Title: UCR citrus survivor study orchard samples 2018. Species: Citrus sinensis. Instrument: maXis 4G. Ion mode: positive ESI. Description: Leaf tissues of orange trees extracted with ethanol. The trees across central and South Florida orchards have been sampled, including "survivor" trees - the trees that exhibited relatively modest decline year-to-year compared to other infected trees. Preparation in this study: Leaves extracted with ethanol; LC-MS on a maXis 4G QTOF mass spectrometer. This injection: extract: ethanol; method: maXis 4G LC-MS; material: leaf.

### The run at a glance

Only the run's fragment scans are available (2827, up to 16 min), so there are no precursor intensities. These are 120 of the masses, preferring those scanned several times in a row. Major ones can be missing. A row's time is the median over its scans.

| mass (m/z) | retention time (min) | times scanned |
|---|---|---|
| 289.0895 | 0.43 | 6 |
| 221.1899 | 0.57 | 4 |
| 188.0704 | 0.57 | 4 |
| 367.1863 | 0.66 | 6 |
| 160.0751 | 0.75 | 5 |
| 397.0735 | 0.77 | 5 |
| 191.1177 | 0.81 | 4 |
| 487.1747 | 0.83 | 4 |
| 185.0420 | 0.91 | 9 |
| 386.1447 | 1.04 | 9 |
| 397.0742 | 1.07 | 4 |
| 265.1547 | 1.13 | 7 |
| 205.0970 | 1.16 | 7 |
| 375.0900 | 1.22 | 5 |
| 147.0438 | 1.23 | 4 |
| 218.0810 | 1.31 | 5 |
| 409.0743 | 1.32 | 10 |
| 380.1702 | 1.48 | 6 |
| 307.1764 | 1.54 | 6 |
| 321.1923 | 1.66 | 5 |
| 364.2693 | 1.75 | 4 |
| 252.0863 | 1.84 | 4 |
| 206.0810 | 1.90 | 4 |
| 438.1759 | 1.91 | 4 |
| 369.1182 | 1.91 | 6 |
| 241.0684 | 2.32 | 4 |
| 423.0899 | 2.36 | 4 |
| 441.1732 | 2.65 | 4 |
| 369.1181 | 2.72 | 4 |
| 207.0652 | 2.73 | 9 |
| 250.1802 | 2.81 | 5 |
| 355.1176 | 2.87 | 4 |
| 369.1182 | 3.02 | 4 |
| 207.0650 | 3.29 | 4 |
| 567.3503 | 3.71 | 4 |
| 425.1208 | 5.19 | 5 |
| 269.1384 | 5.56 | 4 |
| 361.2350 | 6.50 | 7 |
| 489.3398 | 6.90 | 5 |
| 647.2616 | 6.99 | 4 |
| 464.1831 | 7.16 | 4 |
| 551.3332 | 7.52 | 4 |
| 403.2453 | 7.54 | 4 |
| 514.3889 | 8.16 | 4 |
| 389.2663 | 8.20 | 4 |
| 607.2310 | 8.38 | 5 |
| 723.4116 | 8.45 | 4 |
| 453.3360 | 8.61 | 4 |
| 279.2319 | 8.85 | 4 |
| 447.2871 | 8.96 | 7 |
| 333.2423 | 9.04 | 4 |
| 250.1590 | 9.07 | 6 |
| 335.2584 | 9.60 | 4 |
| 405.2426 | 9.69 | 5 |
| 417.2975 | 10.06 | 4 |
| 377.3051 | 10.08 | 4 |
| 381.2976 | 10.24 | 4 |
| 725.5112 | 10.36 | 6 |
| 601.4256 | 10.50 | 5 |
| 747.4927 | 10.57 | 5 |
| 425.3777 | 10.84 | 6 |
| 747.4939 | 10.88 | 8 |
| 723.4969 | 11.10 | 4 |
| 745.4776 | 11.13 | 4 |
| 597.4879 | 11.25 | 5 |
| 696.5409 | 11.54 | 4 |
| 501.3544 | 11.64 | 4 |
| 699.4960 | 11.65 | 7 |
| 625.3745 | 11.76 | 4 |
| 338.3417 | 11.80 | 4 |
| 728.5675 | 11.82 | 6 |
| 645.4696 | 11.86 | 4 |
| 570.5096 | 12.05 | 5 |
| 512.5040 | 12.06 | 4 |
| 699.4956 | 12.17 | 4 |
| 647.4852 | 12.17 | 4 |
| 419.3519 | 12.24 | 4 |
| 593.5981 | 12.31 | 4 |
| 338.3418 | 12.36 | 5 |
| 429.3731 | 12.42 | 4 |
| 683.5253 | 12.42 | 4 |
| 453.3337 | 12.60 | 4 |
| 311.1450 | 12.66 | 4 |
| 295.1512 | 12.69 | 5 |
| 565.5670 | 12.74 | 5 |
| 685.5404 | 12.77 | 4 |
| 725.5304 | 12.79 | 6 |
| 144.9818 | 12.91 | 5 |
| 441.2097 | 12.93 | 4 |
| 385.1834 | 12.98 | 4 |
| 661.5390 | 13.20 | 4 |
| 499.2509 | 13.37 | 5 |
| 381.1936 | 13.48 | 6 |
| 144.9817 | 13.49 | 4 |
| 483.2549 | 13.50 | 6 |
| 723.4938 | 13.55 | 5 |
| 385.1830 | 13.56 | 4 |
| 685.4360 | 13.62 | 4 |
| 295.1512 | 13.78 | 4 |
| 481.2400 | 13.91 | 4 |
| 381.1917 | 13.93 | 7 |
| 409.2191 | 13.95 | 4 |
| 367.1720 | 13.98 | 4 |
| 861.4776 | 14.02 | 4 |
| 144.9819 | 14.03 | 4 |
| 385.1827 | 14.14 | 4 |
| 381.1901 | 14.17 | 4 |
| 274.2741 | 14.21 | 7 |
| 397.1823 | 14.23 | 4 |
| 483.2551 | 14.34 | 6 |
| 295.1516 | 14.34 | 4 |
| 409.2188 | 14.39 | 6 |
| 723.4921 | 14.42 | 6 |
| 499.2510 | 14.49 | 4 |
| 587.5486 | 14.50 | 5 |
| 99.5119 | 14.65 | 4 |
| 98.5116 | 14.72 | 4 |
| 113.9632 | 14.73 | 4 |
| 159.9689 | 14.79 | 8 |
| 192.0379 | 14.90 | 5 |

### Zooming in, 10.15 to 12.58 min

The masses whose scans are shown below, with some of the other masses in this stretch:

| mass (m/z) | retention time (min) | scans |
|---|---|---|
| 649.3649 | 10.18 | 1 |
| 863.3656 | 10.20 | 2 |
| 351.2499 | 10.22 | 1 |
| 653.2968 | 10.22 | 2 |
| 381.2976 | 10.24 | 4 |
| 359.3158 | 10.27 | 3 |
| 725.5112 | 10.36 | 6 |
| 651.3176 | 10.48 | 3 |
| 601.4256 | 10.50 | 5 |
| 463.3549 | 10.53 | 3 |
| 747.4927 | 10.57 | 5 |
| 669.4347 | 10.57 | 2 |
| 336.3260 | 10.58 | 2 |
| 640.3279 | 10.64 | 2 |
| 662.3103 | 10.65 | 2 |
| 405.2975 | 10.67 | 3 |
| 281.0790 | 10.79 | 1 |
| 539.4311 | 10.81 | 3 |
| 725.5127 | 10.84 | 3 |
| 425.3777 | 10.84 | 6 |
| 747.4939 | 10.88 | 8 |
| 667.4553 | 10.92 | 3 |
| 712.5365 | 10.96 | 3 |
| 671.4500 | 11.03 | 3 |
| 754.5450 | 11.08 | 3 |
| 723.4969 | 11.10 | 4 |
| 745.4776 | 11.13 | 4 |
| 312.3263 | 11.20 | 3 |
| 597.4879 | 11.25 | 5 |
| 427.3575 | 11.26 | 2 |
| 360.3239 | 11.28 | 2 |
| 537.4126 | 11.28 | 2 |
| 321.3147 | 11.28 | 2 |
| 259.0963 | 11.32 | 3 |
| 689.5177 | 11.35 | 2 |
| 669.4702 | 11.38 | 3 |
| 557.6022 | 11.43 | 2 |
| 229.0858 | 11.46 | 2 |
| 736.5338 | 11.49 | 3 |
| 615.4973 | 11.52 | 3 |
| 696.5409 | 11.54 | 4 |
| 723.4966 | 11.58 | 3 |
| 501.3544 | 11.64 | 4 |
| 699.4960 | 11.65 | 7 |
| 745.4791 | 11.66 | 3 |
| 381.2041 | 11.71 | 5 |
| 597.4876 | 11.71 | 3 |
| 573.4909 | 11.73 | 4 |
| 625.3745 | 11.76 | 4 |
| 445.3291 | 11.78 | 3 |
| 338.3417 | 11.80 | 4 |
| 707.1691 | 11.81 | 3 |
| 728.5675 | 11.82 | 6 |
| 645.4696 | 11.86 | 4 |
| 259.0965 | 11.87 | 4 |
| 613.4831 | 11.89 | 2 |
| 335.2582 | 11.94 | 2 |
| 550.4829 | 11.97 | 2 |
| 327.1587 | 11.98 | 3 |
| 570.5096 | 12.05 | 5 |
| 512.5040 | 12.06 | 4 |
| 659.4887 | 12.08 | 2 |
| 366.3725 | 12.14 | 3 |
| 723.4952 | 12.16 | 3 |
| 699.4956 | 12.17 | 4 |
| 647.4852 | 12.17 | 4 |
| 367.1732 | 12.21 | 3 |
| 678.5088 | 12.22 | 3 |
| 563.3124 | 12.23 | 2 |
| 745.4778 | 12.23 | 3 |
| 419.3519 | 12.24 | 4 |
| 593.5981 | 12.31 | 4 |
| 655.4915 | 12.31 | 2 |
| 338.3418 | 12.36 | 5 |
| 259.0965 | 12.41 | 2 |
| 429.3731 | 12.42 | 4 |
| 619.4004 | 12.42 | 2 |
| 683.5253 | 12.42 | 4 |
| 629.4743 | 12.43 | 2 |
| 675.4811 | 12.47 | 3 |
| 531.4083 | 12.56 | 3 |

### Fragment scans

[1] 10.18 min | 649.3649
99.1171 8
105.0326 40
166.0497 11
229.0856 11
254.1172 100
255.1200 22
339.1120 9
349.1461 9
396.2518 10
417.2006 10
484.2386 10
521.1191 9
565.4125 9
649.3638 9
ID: Low-mass fragments fit 99.1171 C7H15+. No confident formula. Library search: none.

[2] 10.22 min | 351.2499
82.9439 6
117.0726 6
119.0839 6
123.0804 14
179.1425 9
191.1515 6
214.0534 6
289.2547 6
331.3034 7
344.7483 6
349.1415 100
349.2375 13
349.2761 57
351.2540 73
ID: Low-mass fragments fit 123.0804 C8H11O+. No confident formula. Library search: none.

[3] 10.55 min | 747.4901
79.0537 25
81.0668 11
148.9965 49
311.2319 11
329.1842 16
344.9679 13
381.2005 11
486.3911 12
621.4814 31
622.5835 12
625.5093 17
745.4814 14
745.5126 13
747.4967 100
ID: Low-mass fragments fit 79.0537 C6H7+. No confident formula. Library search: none.

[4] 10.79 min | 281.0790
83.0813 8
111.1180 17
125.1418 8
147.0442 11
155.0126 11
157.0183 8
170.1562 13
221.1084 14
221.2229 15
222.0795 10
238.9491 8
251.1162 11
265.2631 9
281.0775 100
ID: Composition C15H14NaO4+; not identified further. This ion alone may not settle the call.

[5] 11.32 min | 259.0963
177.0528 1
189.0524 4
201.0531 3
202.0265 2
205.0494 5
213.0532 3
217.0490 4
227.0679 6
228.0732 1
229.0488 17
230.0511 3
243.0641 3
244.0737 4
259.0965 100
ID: Ion C15H15O4+, likely [M+H]+ of C15H14O4; structure open. (p = 0.91). Class: Coumarins and derivatives.
Peaks: 259.0965 C15H15O4+ (precursor); 243.0641 C14H11O4+ loss of CH4; 229.0488 C13H9O4+ loss of C2H6; 217.0490 C12H9O4+ loss of C3H6; 213.0532 C13H9O3+ loss of C2H6O; 205.0494 C11H9O4+ loss of C4H6; 201.0531 C12H9O3+ loss of C3H6O
Chance of each structure for C15H14O4 [M+H]+: 0.24 Xanthoxyletin, COc1c2c(cc3oc(=O)ccc13)OC(C)(C)C=C2; 0.07 5-Methoxyseselin, COc1cc2c(c3oc(=O)ccc13)C=CC(C)(C)O2; 0.69 other

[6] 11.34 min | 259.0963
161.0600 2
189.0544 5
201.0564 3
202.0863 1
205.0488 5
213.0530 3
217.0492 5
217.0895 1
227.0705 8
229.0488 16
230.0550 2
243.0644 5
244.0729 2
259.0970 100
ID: Composition C15H15O4+; not identified further. (p = 1.00). Class: Coumarins and derivatives.
Peaks: 259.0970 C15H15O4+ (precursor); 244.0729 C14H12O4+•; 243.0644 C14H11O4+ loss of CH4; 229.0488 C13H9O4+ loss of C2H6; 227.0705 C14H11O3+ loss of CH4O; 217.0492 C12H9O4+ loss of C3H6; 213.0530 C13H9O3+ loss of C2H6O; 205.0488 C11H9O4+ loss of C4H6; 189.0544 C11H9O3+ loss of C4H6O; 161.0600 C10H9O2+ loss of C5H6O2

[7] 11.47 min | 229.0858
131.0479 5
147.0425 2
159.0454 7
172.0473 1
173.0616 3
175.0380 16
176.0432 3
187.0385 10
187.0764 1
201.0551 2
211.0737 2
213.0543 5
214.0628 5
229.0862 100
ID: Ion C14H13O3+, likely [M+H]+ of C14H12O3; structure open. (p = 0.96).
Peaks: 229.0862 C14H13O3+ (precursor); 213.0543 C13H9O3+ loss of CH4; 211.0737 C14H11O2+ loss of H2O; 187.0385 C11H7O3+ loss of C3H6; 175.0380 C10H7O3+ loss of C4H6; 147.0425 C9H7O2+ loss of C5H6O; 131.0479 C9H7O+ loss of C5H6O2
Chance of each structure for C14H12O3 [M+H]+: 0.19 Seselin, CC1(C)C=Cc2c(ccc3ccc(=O)oc23)O1; 0.11 Xanthyletin, CC1(C)C=Cc2cc3ccc(=O)oc3cc2O1; 0.70 other

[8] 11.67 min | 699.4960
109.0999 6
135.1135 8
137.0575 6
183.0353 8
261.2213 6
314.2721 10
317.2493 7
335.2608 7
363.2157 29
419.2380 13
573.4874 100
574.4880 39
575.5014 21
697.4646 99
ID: Tentative composition C39H72O8P+.

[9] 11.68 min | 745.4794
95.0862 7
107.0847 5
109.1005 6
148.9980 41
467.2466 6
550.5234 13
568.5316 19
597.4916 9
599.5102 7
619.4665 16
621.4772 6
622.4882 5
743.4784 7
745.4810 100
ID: Low-mass fragments fit 109.1005 C8H13+, 107.0847 C8H11+. No confident formula. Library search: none.

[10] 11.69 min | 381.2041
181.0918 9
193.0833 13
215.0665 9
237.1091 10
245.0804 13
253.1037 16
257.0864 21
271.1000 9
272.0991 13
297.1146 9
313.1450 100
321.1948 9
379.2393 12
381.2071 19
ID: Tentative composition C22H30NaO4+. This scan alone may not settle the call.

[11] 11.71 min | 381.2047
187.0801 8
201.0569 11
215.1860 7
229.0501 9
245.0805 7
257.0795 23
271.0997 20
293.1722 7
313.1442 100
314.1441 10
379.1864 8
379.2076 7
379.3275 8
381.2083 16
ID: Tentative composition C22H30NaO4+. This scan alone may not settle the call.

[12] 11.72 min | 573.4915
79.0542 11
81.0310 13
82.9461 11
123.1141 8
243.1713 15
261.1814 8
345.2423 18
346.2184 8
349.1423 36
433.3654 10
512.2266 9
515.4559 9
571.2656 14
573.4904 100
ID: Low-mass fragments fit 79.0542 C6H7+. No confident formula. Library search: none.

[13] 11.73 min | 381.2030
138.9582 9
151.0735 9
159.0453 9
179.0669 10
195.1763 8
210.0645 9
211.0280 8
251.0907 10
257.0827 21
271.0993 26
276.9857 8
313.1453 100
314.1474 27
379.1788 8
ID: Tentative composition C22H30NaO4+. This scan alone may not settle the call.

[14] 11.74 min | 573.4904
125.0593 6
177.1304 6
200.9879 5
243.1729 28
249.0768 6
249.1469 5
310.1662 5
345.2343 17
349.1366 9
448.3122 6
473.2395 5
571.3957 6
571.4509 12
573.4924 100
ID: Low-mass fragments fit 125.0593 C7H9O2+. No confident formula. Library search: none.

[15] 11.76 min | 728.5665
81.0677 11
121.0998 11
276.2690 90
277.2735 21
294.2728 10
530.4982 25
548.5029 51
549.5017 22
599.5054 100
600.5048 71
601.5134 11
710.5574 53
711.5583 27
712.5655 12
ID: Composition C41H78NO9+; not identified further. This scan alone may not settle the call.

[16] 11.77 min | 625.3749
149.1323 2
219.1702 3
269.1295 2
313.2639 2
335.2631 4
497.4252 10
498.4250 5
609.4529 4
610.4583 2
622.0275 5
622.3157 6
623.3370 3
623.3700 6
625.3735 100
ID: Low-mass fragments fit 149.1323 C11H17+. No confident formula. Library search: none.

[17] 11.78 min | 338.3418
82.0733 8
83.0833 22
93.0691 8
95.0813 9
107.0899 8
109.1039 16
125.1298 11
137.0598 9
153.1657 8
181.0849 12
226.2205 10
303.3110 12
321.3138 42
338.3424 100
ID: Composition C22H44NO+; not identified further.

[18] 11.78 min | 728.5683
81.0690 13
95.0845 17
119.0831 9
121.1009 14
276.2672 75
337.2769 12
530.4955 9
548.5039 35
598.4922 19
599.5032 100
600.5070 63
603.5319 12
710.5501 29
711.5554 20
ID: Probably HexCer 35:2;O3, C41H77NO9, as [M+H]+. This scan alone may not settle the call. (p = 0.90).
Peaks: 603.5319 C39H71O4+; 600.5070 C39H68O4+•; 599.5032 C39H67O4+; 598.4922 C39H66O4+•; 548.5039 C35H66NO3+; 276.2672 C19H34N+; 121.1009 C9H13+; 95.0845 C7H11+; 81.0690 C6H9+

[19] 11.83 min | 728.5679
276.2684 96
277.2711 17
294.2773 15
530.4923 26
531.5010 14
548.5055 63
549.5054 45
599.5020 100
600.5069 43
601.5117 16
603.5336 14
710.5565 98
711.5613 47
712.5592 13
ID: [M+H]+ of HexCer 35:2;O3, C41H77NO9. (p = 0.95).
Peaks: 710.5565 C41H76NO8+ loss of H2O; 603.5336 C39H71O4+; 599.5020 C39H67O4+; 531.5010 C35H65NO2+•; 530.4923 C35H64NO2+; 294.2773 C19H36NO+; 276.2684 C19H34N+

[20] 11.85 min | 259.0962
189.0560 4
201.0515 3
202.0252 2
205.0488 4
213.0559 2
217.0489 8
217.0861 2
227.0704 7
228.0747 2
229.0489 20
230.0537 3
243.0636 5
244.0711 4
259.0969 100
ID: Composition C15H15O4+; not identified further. (p = 1.00). Class: Coumarins and derivatives.
Peaks: 259.0969 C15H15O4+ (precursor); 244.0711 C14H12O4+•; 243.0636 C14H11O4+ loss of CH4; 229.0489 C13H9O4+ loss of C2H6; 227.0704 C14H11O3+ loss of CH4O; 217.0861 C13H13O3+ loss of C2H2O; 217.0489 C12H9O4+ loss of C3H6; 205.0488 C11H9O4+ loss of C4H6

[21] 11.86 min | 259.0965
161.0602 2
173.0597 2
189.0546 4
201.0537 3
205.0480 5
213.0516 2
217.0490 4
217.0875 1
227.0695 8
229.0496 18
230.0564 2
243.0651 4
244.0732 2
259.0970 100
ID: Composition C15H15O4+; not identified further. (p = 1.00). Class: Coumarins and derivatives.
Peaks: 259.0970 C15H15O4+ (precursor); 244.0732 C14H12O4+•; 243.0651 C14H11O4+ loss of CH4; 230.0564 C13H10O4+•; 229.0496 C13H9O4+ loss of C2H6; 227.0695 C14H11O3+ loss of CH4O; 217.0490 C12H9O4+ loss of C3H6; 205.0480 C11H9O4+ loss of C4H6; 201.0537 C12H9O3+ loss of C3H6O; 189.0546 C11H9O3+ loss of C4H6O; 173.0597 C11H9O2+ loss of C4H6O2

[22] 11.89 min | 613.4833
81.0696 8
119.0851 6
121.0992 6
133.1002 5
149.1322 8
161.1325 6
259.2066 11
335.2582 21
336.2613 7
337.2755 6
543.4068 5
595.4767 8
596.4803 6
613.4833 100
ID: Ion C39H65O5+, likely [M+H]+ of C39H64O5; structure open. (p = 0.93). Class: Glycerolipids.
Peaks: 613.4833 C39H65O5+ (precursor); 596.4803 C39H64O4+•; 335.2582 C21H35O3+; 161.1325 C12H17+; 149.1322 C11H17+; 133.1002 C10H13+; 119.0851 C9H11+; 81.0696 C6H9+

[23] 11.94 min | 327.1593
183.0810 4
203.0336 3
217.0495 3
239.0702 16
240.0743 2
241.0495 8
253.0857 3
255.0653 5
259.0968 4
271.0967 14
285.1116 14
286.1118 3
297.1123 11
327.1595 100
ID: Ion C20H23O4+, likely [M+H]+ of C20H22O4; structure open. (p = 0.98).
Peaks: 327.1595 C20H23O4+ (precursor); 297.1123 C18H17O4+ loss of C2H6; 285.1116 C17H17O4+ loss of C3H6; 271.0967 C16H15O4+ loss of C4H8; 255.0653 C15H11O4+ loss of C5H12; 253.0857 C16H13O3+ loss of C4H10O; 241.0495 C14H9O4+ loss of C6H14; 239.0702 C15H11O3+ loss of C5H12O; 217.0495 C12H9O4+; 203.0336 C11H7O4+
Chance of each structure for C20H22O4 [M+H]+: 0.29 Dentatin, C=CC(C)(C)c1c2c(c(OC)c3ccc(=O)oc13)C=CC(C)(C)O2; 0.17 C=CC(C)(C)c1c(OC)c2c(c3ccc(=O)oc13)OC(C)(C)C=C2; 0.54 other

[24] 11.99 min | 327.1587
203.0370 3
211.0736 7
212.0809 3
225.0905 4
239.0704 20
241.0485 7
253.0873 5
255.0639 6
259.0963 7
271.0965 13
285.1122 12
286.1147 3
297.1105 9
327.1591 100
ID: Ion C20H23O4+, likely [M+H]+ of C20H22O4; structure open. (p = 0.98).
Peaks: 327.1591 C20H23O4+ (precursor); 297.1105 C18H17O4+ loss of C2H6; 285.1122 C17H17O4+ loss of C3H6; 271.0965 C16H15O4+ loss of C4H8; 259.0963 C15H15O4+ loss of C5H8; 255.0639 C15H11O4+ loss of C5H12; 241.0485 C14H9O4+ loss of C6H14; 239.0704 C15H11O3+ loss of C5H12O; 225.0905 C15H13O2+; 211.0736 C14H11O2+
Chance of each structure for C20H22O4 [M+H]+: 0.29 Dentatin, C=CC(C)(C)c1c2c(c(OC)c3ccc(=O)oc13)C=CC(C)(C)O2; 0.17 C=CC(C)(C)c1c(OC)c2c(c3ccc(=O)oc13)OC(C)(C)C=C2; 0.54 other

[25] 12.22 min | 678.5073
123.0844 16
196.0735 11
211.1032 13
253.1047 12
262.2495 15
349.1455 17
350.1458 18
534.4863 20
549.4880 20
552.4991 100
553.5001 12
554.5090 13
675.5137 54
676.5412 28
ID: Tentative composition C36H73NO8P+.

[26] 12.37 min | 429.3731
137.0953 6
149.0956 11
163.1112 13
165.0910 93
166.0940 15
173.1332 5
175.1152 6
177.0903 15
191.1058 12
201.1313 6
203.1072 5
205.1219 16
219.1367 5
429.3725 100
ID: Composition C29H49O2+; not identified further. (p = 0.99).
Peaks: 429.3725 C29H49O2+ (precursor); 219.1367 C14H19O2+; 205.1219 C13H17O2+; 191.1058 C12H15O2+; 177.0903 C11H13O2+; 165.0910 C10H13O2+; 163.1112 C11H15O+; 149.0956 C10H13O+; 137.0953 C9H13O+

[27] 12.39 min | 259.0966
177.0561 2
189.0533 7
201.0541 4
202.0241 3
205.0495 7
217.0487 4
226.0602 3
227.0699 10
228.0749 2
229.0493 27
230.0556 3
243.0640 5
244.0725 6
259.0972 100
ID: [M+H]+ of C15H14O4. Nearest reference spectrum Luvangetin, COc1c2c(cc3ccc(=O)oc13)C=CC(C)(C)O2; the fit is partial, so an isomer is as likely. The isomer Xanthoxyletin (COc1c2c(cc3oc(=O)ccc13)OC(C)(C)C=C2) fits about as well. Class: Coumarins and derivatives.
Peaks: 259.0972 C15H15O4+ (precursor); 244.0725 C14H12O4+•; 243.0640 C14H11O4+ loss of CH4; 229.0493 C13H9O4+ loss of C2H6; 227.0699 C14H11O3+ loss of CH4O; 217.0487 C12H9O4+ loss of C3H6; 205.0495 C11H9O4+ loss of C4H6; 201.0541 C12H9O3+ loss of C3H6O; 189.0533 C11H9O3+ loss of C4H6O

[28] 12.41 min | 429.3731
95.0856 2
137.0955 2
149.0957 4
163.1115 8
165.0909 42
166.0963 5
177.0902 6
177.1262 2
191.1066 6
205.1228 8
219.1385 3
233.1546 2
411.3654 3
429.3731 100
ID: Composition C29H49O2+; not identified further. (p = 0.99). Class: Prenol lipids.
Peaks: 429.3731 C29H49O2+ (precursor); 191.1066 C12H15O2+; 177.1262 C12H17O+; 177.0902 C11H13O2+; 165.0909 C10H13O2+; 163.1115 C11H15O+; 149.0957 C10H13O+; 137.0955 C9H13O+; 95.0856 C7H11+

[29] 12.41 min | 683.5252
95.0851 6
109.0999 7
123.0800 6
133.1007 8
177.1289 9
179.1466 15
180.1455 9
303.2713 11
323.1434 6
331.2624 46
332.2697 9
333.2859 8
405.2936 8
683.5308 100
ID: Low-mass fragments fit 133.1007 C10H13+, 123.0800 C8H11O+, 95.0851 C7H11+. No confident formula. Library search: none.

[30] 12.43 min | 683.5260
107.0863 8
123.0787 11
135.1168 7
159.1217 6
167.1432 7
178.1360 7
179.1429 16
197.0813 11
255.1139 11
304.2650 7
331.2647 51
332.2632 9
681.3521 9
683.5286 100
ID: Low-mass fragments fit 135.1168 C10H15+. No confident formula. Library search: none.

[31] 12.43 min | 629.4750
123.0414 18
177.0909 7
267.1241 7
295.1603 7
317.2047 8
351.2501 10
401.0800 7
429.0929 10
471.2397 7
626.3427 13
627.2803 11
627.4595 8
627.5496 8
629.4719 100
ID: Tentative composition C37H66NaO6+. This scan alone may not settle the call.

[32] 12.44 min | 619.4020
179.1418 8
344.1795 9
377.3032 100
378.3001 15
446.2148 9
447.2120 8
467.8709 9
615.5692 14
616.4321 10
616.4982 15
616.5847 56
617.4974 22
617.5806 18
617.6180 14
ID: No confident formula. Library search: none.

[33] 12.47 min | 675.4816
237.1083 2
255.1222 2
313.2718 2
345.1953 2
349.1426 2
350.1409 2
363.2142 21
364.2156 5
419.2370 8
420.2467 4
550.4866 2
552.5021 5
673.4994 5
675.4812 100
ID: Tentative composition C38H68NaO8+. (p = 0.59).
Peaks: 675.4812 C38H68NaO8+ (precursor); 420.2467 C22H37NaO6+•; 419.2370 C22H36NaO6+; 313.2718 C19H37O3+; 255.1222 C13H19O5+; 237.1083 C11H18NaO4+
Chance of each structure for C38H68O8 [M+Na]+: 0.09 CCCCCCCCCCCCCCCC(=O)OCC(OC(=O)CCCCCCCCCCCCCCC)C1OC(=O)C(O)=C1O; 0.08 CCCCCCCCCCCCCCCC(=O)OCC(O)C1OC(=O)C(OC(=O)CCCCCCCCCCCCCCC)=C1O; 0.83 other

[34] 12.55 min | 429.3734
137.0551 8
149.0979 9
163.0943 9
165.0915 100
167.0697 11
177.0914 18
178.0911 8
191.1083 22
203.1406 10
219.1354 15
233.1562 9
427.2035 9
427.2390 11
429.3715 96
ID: Tentative composition C29H49O2+.

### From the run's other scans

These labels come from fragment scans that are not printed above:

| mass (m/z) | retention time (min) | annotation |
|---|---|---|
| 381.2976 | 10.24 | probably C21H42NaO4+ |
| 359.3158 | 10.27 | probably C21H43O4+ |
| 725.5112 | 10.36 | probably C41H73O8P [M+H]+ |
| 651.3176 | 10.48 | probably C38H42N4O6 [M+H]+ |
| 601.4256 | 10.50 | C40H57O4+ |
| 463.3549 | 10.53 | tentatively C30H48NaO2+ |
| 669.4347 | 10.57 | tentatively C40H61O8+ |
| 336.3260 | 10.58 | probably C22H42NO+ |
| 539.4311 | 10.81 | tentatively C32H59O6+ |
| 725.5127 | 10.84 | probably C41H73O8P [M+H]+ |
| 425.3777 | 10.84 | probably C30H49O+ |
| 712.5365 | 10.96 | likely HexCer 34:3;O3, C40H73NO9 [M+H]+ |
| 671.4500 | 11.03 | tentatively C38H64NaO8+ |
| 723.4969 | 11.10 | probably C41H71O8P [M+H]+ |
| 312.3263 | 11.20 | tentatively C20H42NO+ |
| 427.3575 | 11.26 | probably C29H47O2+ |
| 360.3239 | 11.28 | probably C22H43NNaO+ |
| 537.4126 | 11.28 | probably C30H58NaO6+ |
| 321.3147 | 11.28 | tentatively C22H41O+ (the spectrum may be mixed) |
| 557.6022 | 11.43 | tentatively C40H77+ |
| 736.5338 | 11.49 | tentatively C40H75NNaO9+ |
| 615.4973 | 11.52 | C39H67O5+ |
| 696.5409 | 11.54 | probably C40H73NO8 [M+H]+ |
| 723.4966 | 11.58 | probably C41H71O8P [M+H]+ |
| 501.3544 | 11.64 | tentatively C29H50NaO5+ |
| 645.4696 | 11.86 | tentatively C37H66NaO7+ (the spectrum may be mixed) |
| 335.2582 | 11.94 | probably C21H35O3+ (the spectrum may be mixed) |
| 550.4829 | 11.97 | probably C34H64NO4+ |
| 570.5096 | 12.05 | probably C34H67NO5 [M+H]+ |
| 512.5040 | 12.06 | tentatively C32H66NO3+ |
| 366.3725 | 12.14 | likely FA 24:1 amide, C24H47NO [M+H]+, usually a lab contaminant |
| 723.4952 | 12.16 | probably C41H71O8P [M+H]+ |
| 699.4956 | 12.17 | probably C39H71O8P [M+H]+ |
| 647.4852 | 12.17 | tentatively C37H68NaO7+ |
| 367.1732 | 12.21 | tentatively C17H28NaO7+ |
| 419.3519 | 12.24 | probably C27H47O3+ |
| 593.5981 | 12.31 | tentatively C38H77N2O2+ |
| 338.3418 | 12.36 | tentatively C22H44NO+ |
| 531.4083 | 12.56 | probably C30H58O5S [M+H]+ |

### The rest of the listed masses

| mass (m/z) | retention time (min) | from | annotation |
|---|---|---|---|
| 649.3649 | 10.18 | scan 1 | unassigned |
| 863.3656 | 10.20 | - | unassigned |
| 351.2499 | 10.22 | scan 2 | unassigned |
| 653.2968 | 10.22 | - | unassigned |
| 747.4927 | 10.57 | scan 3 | unassigned |
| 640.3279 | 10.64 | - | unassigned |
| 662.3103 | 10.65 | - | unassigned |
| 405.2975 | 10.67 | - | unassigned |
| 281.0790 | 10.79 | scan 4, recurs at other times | probably C15H14NaO4+ (perhaps background, or a peak's tail) |
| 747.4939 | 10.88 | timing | probably [M+Na]+ of the molecule that gives 725.5127 (C41H73O8P) |
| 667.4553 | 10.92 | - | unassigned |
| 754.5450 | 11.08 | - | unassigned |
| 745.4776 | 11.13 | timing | probably [M+Na]+ of the molecule that gives 723.4969 (C41H71O8P) |
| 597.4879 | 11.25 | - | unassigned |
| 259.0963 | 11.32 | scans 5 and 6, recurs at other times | probably C15H14O4 [M+H]+ (perhaps background, or a peak's tail) |
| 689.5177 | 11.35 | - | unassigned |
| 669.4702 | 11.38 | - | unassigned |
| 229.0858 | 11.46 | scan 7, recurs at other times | probably C14H12O3 [M+H]+ (perhaps background, or a peak's tail) |
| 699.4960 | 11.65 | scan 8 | tentatively C39H72O8P+ |
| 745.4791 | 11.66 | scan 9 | unassigned |
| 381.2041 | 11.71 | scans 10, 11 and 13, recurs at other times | tentatively C22H30NaO4+ (perhaps background, or a peak's tail) |
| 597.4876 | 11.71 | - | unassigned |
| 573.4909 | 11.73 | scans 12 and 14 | unassigned |
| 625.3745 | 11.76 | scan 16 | unassigned |
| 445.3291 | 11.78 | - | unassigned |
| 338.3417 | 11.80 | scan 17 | probably C22H44NO+ |
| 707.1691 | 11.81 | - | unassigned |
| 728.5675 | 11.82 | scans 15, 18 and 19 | likely HexCer 35:2;O3, C41H77NO9 [M+H]+ |
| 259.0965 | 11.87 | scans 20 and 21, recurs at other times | C15H15O4+ (perhaps background, or a peak's tail) |
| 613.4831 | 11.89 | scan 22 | probably C39H64O5 [M+H]+ |
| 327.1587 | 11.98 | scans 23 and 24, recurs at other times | probably C20H22O4 [M+H]+ (perhaps background, or a peak's tail) |
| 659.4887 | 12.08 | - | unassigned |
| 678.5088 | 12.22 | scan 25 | tentatively C36H73NO8P+ |
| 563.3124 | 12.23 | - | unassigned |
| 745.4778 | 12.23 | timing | probably [M+Na]+ of the molecule that gives 723.4952 (C41H71O8P) |
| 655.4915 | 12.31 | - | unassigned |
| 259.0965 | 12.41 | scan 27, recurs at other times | tentatively Luvangetin or an isomer, C15H14O4 [M+H]+ (perhaps background, or a peak's tail) |
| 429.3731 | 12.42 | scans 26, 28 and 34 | C29H49O2+ |
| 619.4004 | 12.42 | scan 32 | unassigned |
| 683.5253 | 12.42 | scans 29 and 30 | unassigned |
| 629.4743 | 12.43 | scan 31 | tentatively C37H66NaO6+ |
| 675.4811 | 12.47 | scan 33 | tentatively C38H68NaO8+ |

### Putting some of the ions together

- At 10.84 min, 2 masses probably come from one molecule, C41H73O8P: 725.5127 [M+H]+ and 747.4939 [M+Na]+.
- At 11.10 min, 2 masses probably come from one molecule, C41H71O8P: 723.4969 [M+H]+ and 745.4776 [M+Na]+.
- At 12.16 min, 2 masses probably come from one molecule, C41H71O8P: 723.4952 [M+H]+ and 745.4778 [M+Na]+.